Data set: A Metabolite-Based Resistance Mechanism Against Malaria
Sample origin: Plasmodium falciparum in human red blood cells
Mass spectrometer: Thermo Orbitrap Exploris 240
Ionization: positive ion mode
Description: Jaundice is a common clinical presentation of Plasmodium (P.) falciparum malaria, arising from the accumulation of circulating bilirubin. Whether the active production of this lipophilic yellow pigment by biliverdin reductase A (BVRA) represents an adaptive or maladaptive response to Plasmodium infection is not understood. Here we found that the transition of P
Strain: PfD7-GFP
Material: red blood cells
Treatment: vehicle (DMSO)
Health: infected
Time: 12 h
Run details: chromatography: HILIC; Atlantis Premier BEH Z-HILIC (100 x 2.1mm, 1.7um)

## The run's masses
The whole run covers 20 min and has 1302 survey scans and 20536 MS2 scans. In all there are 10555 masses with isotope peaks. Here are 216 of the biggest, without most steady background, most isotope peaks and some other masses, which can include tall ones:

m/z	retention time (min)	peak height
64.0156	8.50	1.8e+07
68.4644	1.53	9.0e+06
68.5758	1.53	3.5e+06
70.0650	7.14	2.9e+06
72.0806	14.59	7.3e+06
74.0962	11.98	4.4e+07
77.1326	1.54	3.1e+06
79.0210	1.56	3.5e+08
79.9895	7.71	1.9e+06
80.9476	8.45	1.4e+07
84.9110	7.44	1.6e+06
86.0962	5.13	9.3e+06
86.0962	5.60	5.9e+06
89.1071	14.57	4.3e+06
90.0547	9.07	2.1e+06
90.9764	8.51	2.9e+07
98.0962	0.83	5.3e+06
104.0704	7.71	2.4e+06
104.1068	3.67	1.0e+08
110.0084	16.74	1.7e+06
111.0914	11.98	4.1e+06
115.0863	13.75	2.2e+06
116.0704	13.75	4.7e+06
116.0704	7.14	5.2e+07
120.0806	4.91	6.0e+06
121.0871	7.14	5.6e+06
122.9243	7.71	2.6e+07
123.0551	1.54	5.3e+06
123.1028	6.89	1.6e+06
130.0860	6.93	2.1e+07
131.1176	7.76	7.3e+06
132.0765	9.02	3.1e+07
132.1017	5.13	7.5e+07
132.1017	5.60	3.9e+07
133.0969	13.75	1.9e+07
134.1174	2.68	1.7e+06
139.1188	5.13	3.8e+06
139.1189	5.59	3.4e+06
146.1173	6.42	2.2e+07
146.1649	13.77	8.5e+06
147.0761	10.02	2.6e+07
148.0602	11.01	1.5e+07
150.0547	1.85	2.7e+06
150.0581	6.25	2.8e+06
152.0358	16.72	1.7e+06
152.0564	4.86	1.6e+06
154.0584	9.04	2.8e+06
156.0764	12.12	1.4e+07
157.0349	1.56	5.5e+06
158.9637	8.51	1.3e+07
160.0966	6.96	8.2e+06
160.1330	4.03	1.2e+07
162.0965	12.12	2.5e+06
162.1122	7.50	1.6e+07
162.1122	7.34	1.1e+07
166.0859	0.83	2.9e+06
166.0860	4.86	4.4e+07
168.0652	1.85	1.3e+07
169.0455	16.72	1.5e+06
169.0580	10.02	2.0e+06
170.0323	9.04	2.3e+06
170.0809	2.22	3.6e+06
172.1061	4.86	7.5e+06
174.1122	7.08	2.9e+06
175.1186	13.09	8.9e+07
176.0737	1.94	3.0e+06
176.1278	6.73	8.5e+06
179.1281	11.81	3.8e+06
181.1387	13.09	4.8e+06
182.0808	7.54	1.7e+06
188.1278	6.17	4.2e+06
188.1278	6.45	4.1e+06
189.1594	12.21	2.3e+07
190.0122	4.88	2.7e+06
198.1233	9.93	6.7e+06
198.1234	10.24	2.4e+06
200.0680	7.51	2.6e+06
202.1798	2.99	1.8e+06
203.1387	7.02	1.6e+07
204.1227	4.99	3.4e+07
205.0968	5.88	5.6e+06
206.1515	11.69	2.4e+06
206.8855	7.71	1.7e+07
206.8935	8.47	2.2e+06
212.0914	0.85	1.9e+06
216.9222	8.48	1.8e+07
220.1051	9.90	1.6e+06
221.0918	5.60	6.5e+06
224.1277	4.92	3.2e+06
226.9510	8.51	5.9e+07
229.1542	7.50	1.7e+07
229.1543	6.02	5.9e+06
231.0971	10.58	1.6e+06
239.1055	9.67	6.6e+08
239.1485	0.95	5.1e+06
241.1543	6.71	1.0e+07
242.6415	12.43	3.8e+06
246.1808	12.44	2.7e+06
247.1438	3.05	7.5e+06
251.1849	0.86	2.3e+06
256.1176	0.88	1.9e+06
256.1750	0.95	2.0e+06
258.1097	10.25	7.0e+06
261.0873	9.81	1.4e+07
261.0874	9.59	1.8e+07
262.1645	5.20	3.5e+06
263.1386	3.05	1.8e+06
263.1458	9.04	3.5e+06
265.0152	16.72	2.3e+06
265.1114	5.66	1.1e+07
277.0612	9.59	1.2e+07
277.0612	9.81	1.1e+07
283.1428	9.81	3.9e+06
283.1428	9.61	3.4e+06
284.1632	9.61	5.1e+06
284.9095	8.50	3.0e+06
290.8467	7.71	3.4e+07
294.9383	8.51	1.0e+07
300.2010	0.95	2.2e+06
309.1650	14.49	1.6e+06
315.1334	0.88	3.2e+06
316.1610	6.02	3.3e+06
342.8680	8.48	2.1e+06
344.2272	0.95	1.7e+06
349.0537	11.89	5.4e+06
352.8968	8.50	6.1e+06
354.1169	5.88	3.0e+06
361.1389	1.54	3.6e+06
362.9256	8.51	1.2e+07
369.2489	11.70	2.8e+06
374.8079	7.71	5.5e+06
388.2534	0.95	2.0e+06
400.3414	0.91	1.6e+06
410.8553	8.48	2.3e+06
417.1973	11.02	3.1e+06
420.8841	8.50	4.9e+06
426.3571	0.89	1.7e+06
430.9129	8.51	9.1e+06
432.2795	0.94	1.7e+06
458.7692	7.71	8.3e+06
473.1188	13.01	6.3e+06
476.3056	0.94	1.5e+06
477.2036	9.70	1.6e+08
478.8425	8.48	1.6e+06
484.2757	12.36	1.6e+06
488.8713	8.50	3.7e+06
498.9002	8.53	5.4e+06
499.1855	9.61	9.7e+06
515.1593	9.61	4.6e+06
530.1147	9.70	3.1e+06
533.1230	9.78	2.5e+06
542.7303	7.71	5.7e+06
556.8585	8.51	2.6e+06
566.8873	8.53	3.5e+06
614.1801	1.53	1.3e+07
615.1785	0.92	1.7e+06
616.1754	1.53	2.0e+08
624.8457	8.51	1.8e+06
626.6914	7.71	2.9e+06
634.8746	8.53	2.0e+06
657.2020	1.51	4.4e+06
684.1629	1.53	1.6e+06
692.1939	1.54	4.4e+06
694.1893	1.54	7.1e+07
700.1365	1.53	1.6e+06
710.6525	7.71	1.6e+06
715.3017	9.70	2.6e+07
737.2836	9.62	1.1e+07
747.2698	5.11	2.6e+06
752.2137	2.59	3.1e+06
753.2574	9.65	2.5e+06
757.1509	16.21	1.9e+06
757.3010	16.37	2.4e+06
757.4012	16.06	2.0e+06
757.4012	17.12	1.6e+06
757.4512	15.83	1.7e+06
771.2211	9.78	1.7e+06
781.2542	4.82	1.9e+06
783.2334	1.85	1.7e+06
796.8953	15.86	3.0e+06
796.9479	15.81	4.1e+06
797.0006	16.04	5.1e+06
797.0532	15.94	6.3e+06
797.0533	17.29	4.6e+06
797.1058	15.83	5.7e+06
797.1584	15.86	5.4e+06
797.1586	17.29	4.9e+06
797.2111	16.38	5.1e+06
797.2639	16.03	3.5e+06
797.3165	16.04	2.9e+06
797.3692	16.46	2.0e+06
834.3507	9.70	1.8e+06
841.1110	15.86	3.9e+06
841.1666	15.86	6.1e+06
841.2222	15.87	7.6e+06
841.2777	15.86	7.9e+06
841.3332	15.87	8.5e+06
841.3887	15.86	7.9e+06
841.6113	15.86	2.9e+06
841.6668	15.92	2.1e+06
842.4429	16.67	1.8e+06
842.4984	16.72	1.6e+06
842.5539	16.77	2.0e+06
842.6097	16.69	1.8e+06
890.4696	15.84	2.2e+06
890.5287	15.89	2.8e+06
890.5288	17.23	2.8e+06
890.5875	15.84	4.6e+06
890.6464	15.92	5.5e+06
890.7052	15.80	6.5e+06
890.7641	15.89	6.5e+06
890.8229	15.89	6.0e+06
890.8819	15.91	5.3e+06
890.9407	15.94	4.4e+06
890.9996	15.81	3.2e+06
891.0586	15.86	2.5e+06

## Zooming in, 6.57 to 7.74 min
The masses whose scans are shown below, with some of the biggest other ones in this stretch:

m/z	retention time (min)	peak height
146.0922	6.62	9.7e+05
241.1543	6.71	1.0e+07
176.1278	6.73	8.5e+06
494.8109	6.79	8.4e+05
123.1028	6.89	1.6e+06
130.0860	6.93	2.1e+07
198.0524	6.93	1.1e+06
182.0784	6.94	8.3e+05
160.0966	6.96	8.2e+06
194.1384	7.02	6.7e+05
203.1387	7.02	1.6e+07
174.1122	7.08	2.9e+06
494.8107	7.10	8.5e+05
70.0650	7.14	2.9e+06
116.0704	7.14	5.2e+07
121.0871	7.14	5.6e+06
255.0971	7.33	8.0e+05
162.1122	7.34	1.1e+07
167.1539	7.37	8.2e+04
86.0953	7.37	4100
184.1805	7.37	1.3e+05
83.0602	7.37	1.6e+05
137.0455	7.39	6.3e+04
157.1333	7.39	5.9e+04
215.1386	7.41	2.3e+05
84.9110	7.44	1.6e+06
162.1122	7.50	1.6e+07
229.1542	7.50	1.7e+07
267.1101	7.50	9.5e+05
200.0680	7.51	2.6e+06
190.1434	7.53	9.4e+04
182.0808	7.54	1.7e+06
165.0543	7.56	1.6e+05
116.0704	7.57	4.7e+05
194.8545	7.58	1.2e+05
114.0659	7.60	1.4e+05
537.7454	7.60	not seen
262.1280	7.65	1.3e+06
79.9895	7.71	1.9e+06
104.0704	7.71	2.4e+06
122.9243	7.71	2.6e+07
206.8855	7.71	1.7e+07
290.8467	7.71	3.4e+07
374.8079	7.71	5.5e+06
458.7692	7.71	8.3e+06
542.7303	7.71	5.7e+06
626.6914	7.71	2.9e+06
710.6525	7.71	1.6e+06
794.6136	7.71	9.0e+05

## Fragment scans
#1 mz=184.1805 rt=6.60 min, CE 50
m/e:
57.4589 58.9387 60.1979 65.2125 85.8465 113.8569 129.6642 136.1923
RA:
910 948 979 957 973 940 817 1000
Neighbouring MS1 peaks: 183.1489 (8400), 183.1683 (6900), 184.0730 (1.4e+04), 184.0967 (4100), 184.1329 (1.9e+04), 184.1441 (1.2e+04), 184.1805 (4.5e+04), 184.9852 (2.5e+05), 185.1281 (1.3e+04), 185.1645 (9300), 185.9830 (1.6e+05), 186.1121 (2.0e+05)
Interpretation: Ion formula probably C10H22N3+. This scan alone may not settle the call. Much of the strong signal is not assigned to this ion. The spectrum may be mixed.

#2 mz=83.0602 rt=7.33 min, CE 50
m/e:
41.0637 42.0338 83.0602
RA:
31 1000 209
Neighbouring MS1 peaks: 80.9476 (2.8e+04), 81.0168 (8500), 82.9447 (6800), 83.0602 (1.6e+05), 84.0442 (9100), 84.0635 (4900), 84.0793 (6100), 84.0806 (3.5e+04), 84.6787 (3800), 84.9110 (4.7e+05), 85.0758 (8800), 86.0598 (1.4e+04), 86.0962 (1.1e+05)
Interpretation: Ion formula C4H7N2+; adduct and structure open. This scan alone may not settle the call. Confidence 0.97.
Peak formulas, by exact mass:
  42.0338 C2H4N+ (loss of C2H3N)
  83.0602 C4H7N2+ (precursor)

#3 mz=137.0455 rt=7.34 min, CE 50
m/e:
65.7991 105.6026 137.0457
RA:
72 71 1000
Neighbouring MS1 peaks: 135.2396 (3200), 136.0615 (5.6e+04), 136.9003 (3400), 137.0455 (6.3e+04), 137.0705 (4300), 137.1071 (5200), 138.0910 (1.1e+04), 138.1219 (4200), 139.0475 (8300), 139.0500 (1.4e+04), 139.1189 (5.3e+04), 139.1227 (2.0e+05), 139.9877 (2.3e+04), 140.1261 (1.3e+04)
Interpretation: Ion formula C5H5N4O+; adduct and structure open. This scan alone may not settle the call.

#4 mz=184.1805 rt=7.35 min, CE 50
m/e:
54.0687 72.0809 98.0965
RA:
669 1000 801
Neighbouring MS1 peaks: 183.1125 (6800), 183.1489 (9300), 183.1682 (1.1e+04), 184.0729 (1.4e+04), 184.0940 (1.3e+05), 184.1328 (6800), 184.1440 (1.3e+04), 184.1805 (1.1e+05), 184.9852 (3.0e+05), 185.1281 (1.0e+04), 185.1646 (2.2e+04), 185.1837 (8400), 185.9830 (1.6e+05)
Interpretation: Ion C10H22N3+, likely [M+H]+ of C10H21N3; structure open. Confidence 0.84. The spectrum may be mixed.
Peak formulas, by exact mass:
  72.0809 C4H10N+ (loss of C6H12N2)
  98.0965 C6H12N+ (loss of C4H10N2)

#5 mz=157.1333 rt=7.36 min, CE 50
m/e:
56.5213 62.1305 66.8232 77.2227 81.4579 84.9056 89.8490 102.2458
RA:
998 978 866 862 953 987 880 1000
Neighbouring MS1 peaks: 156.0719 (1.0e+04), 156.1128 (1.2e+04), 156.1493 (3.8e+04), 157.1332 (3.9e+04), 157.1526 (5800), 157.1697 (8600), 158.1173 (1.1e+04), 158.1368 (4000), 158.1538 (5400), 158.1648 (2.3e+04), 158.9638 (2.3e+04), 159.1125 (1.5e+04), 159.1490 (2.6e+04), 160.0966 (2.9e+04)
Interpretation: Ion formula probably C8H17N2O+. This scan alone may not settle the call. Much of the strong signal is not assigned to this ion.

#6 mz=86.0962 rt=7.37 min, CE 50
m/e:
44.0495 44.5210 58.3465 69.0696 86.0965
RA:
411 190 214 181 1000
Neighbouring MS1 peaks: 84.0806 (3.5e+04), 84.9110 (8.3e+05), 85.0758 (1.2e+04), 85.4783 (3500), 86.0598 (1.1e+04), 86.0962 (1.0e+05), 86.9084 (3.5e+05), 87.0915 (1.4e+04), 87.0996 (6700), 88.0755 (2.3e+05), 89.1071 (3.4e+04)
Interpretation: Ion formula C5H12N+; adduct and structure open. Possibly formed in the source. Confidence 1.00.
Peak formulas, by exact mass:
  44.0495 C2H6N+ (loss of C3H6)
  69.0696 C5H9+ (loss of NH3)
  86.0965 C5H12N+ (precursor)

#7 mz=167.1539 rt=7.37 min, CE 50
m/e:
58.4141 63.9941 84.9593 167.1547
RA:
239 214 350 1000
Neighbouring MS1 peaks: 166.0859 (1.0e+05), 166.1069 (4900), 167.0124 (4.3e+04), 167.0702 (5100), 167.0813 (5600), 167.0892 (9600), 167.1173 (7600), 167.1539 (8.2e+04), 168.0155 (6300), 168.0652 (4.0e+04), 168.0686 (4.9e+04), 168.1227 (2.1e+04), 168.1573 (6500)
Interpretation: Ion formula C10H19N2+; adduct and structure open. Another ion of the same compound would help confirm this.

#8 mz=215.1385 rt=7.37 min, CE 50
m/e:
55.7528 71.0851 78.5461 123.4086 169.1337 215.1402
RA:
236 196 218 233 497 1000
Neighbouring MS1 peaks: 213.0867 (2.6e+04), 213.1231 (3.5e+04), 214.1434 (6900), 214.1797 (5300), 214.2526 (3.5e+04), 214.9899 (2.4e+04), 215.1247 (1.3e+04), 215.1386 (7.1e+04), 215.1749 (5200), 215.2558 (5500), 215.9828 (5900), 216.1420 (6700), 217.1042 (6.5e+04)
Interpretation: Ion C10H19N2O3+, likely [M+H]+ of C10H18N2O3; structure open. This scan alone may not settle the call. Confidence 0.71.
Peak formulas, by exact mass:
  71.0851 C5H11+ (loss of C5H8N2O3)
  169.1337 C9H17N2O+ (loss of CH2O2)
  215.1402 C10H19N2O3+ (precursor)

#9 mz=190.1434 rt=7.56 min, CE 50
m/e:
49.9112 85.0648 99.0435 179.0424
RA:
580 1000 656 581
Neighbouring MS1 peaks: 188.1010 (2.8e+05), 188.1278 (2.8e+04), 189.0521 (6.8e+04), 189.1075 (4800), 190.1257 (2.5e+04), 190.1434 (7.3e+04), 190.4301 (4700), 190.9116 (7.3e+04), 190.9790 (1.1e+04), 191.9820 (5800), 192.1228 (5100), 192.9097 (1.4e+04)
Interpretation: Ion formula C9H20NO3+; adduct and structure open. Confidence 1.00.
Peak formulas, by exact mass:
  85.0648 C5H9O+ (loss of C4H11NO2)
  99.0435 C5H7O2+

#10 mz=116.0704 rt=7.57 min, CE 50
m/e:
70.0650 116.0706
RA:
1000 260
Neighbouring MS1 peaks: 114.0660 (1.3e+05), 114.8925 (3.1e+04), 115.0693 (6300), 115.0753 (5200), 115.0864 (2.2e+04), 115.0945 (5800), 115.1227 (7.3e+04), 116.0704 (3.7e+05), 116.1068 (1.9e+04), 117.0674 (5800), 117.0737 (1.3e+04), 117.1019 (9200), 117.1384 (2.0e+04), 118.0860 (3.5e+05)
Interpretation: [M+H]+ of C5H9NO2: Proline, O=C(O)C1CCCN1. Confidence 0.96.
Chance of each structure for C5H9NO2 [M+H]+:
  Proline, O=C(O)C1CCCN1, p=96%
  other, p=4%
Peak formulas, by exact mass:
  70.0650 C4H8N+ pyrrolinium (proline/pyrrolidine immonium)
  116.0706 C5H10NO2+ (precursor)

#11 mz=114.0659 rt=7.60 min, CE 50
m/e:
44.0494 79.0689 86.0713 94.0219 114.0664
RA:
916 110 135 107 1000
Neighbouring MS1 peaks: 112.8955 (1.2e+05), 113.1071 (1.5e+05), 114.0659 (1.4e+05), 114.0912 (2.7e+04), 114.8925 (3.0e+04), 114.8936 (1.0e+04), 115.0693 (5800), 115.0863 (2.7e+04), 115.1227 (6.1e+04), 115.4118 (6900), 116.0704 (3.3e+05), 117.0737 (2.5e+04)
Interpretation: Ion C4H8N3O+, likely [M+H]+ of C4H7N3O; structure open. Confidence 0.86.
Peak formulas, by exact mass:
  44.0494 C2H6N+ (loss of C2H2N2O)
  86.0713 C3H8N3+ (loss of CO)
  114.0664 C4H8N3O+ (precursor)

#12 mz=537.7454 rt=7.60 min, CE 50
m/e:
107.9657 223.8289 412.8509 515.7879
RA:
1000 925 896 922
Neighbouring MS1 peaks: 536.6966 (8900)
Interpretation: Likely inorganic or metal-containing ion. Confidence 0.65.

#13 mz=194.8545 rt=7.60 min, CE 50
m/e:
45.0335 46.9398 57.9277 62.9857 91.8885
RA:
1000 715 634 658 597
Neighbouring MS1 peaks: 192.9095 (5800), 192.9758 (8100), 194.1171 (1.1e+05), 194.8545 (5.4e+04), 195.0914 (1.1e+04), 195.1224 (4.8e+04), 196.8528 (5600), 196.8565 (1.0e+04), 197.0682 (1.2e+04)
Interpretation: Likely inorganic or metal-containing ion. Confidence 0.65. The spectrum may be mixed.

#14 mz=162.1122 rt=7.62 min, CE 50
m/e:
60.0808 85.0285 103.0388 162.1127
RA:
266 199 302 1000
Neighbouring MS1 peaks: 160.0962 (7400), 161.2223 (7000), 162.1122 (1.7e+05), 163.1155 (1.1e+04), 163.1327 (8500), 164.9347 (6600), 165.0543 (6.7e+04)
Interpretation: Ion formula C7H16NO3+; adduct and structure open. Confidence 1.00.
Peak formulas, by exact mass:
  60.0808 C3H10N+ (loss of C4H6O3)
  85.0285 C4H5O2+
  103.0388 C4H7O3+ (loss of C3H9N)
  162.1127 C7H16NO3+ (precursor)

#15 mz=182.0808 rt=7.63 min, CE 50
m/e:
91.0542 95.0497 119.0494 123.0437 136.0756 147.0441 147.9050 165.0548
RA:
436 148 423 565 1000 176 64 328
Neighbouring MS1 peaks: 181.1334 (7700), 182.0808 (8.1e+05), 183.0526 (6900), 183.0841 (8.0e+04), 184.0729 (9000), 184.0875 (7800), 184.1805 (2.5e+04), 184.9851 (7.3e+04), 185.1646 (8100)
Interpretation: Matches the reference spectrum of Tyrosine. Formula C9H11NO3, ion [M+H]+, structure NC(Cc1ccc(O)cc1)C(=O)O.
Peak formulas, by exact mass:
  91.0542 C7H7+ (loss of C2H5NO3)
  95.0497 C6H7O+ (loss of C3H5NO2)
  119.0494 C8H7O+ (loss of CH5NO2)
  123.0437 C7H7O2+ (loss of C2H5NO)
  136.0756 C8H10NO+ (loss of CH2O2)
  147.0441 C9H7O2+ (loss of H2O + NH3)
  165.0548 C9H9O3+ (loss of NH3)

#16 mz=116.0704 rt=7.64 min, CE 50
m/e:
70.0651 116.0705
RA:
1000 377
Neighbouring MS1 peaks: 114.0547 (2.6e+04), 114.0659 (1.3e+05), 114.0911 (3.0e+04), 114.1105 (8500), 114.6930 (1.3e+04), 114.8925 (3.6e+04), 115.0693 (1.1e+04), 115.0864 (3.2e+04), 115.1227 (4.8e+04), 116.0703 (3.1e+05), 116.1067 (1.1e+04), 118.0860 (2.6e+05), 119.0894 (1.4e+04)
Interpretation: Ion C5H10NO2+, likely [M+H]+ of C5H9NO2; structure open. Confidence 0.84.
Chance of each structure for C5H9NO2 [M+H]+:
  Proline, O=C(O)C1CCCN1, p=37%
  other, p=63%
Peak formulas, by exact mass:
  70.0651 C4H8N+ (loss of CH2O2)
  116.0705 C5H10NO2+ (precursor)

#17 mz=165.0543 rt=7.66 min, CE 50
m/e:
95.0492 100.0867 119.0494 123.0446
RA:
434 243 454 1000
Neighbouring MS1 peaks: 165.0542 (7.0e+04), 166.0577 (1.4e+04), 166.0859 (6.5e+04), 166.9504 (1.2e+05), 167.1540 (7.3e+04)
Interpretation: Appears at about the same time as scan 15, and together they fit one molecule, C9H11NO3, as [M+H]+ there and [M+H-NH3]+ here. The ion is then C9H9O3+.
Peak formulas, by exact mass:
  95.0492 C6H7O+ (loss of C3H2O2)
  119.0494 C8H7O+ (loss of CH2O2)
  123.0446 C7H7O2+ (loss of C2H2O)

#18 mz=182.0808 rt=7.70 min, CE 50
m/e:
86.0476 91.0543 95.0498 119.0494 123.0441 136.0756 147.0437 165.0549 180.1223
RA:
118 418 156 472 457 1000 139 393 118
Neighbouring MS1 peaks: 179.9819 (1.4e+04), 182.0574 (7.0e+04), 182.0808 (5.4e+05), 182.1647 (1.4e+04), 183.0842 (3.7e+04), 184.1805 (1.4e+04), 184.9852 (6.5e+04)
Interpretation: Tyrosine, C9H11NO3, [M+H]+, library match (level 2). SMILES NC(Cc1ccc(O)cc1)C(=O)O.
Peak formulas, by exact mass:
  91.0543 C7H7+ (loss of C2H5NO3)
  95.0498 C6H7O+ (loss of C3H5NO2)
  119.0494 C8H7O+ (loss of CH5NO2)
  123.0441 C7H7O2+ (loss of C2H5NO)
  136.0756 C8H10NO+ (loss of CH2O2)
  147.0437 C9H7O2+ (loss of H2O + NH3)
  165.0549 C9H9O3+ (loss of NH3)

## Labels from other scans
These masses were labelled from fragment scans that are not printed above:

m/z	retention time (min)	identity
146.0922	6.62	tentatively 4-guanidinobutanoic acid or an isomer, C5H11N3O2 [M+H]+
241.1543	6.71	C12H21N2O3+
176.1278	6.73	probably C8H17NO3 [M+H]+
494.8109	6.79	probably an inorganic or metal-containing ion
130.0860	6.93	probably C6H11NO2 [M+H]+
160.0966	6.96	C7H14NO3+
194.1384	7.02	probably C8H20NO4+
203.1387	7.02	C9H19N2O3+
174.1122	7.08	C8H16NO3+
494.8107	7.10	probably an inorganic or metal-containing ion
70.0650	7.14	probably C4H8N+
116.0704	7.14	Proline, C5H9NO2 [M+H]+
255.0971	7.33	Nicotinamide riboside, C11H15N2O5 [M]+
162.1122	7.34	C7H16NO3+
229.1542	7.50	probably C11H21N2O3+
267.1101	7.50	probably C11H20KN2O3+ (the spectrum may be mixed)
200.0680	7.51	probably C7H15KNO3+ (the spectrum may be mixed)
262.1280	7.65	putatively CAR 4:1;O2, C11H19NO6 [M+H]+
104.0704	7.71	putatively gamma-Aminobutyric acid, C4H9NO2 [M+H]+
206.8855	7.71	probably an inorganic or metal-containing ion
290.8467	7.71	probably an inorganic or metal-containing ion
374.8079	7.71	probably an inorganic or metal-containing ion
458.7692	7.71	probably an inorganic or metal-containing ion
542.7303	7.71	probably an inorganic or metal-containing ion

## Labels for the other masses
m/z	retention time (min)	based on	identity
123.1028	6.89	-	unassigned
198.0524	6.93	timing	probably [M+K]+ of the molecule that gives 160.0966 (C7H13NO3)
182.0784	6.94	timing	probably [M+Na]+ of the molecule that gives 160.0966 (C7H13NO3)
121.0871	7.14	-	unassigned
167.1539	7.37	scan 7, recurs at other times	probably C10H19N2+ (perhaps background, or a peak's tail)
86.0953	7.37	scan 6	C5H12N+
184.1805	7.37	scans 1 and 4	probably C10H21N3 [M+H]+ (the spectrum may be mixed)
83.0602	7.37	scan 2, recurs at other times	probably C4H7N2+ (perhaps background, or a peak's tail)
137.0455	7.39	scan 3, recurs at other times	probably C5H5N4O+ (perhaps background, or a peak's tail)
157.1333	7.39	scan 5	tentatively C8H17N2O+ (the spectrum may be mixed)
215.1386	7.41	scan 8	probably C10H18N2O3 [M+H]+
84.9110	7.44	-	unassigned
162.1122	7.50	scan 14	C7H16NO3+
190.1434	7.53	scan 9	C9H20NO3+
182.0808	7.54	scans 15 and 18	putatively Tyrosine, C9H11NO3 [M+H]+
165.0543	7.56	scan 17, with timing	probably [M+H-NH3]+ of the molecule that gives 182.0808 (putatively Tyrosine)
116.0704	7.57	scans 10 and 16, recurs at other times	Proline, C5H9NO2 [M+H]+ (perhaps background, or a peak's tail)
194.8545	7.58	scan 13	probably an inorganic or metal-containing ion
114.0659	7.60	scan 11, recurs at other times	probably C4H7N3O [M+H]+ (perhaps background, or a peak's tail)
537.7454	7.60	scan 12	probably an inorganic or metal-containing ion (not in the survey scan, so doubtful)
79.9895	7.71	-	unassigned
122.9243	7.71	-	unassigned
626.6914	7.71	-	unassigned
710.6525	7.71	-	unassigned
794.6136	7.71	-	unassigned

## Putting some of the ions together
- At 6.96 min, 3 masses probably come from one molecule, C7H13NO3: 160.0966 [M+H]+, 182.0784 [M+Na]+ and 198.0524 [M+K]+.
- At 7.54 min, 2 masses probably come from one molecule, putatively Tyrosine (C9H11NO3): 182.0808 [M+H]+ and 165.0543 [M+H-NH3]+.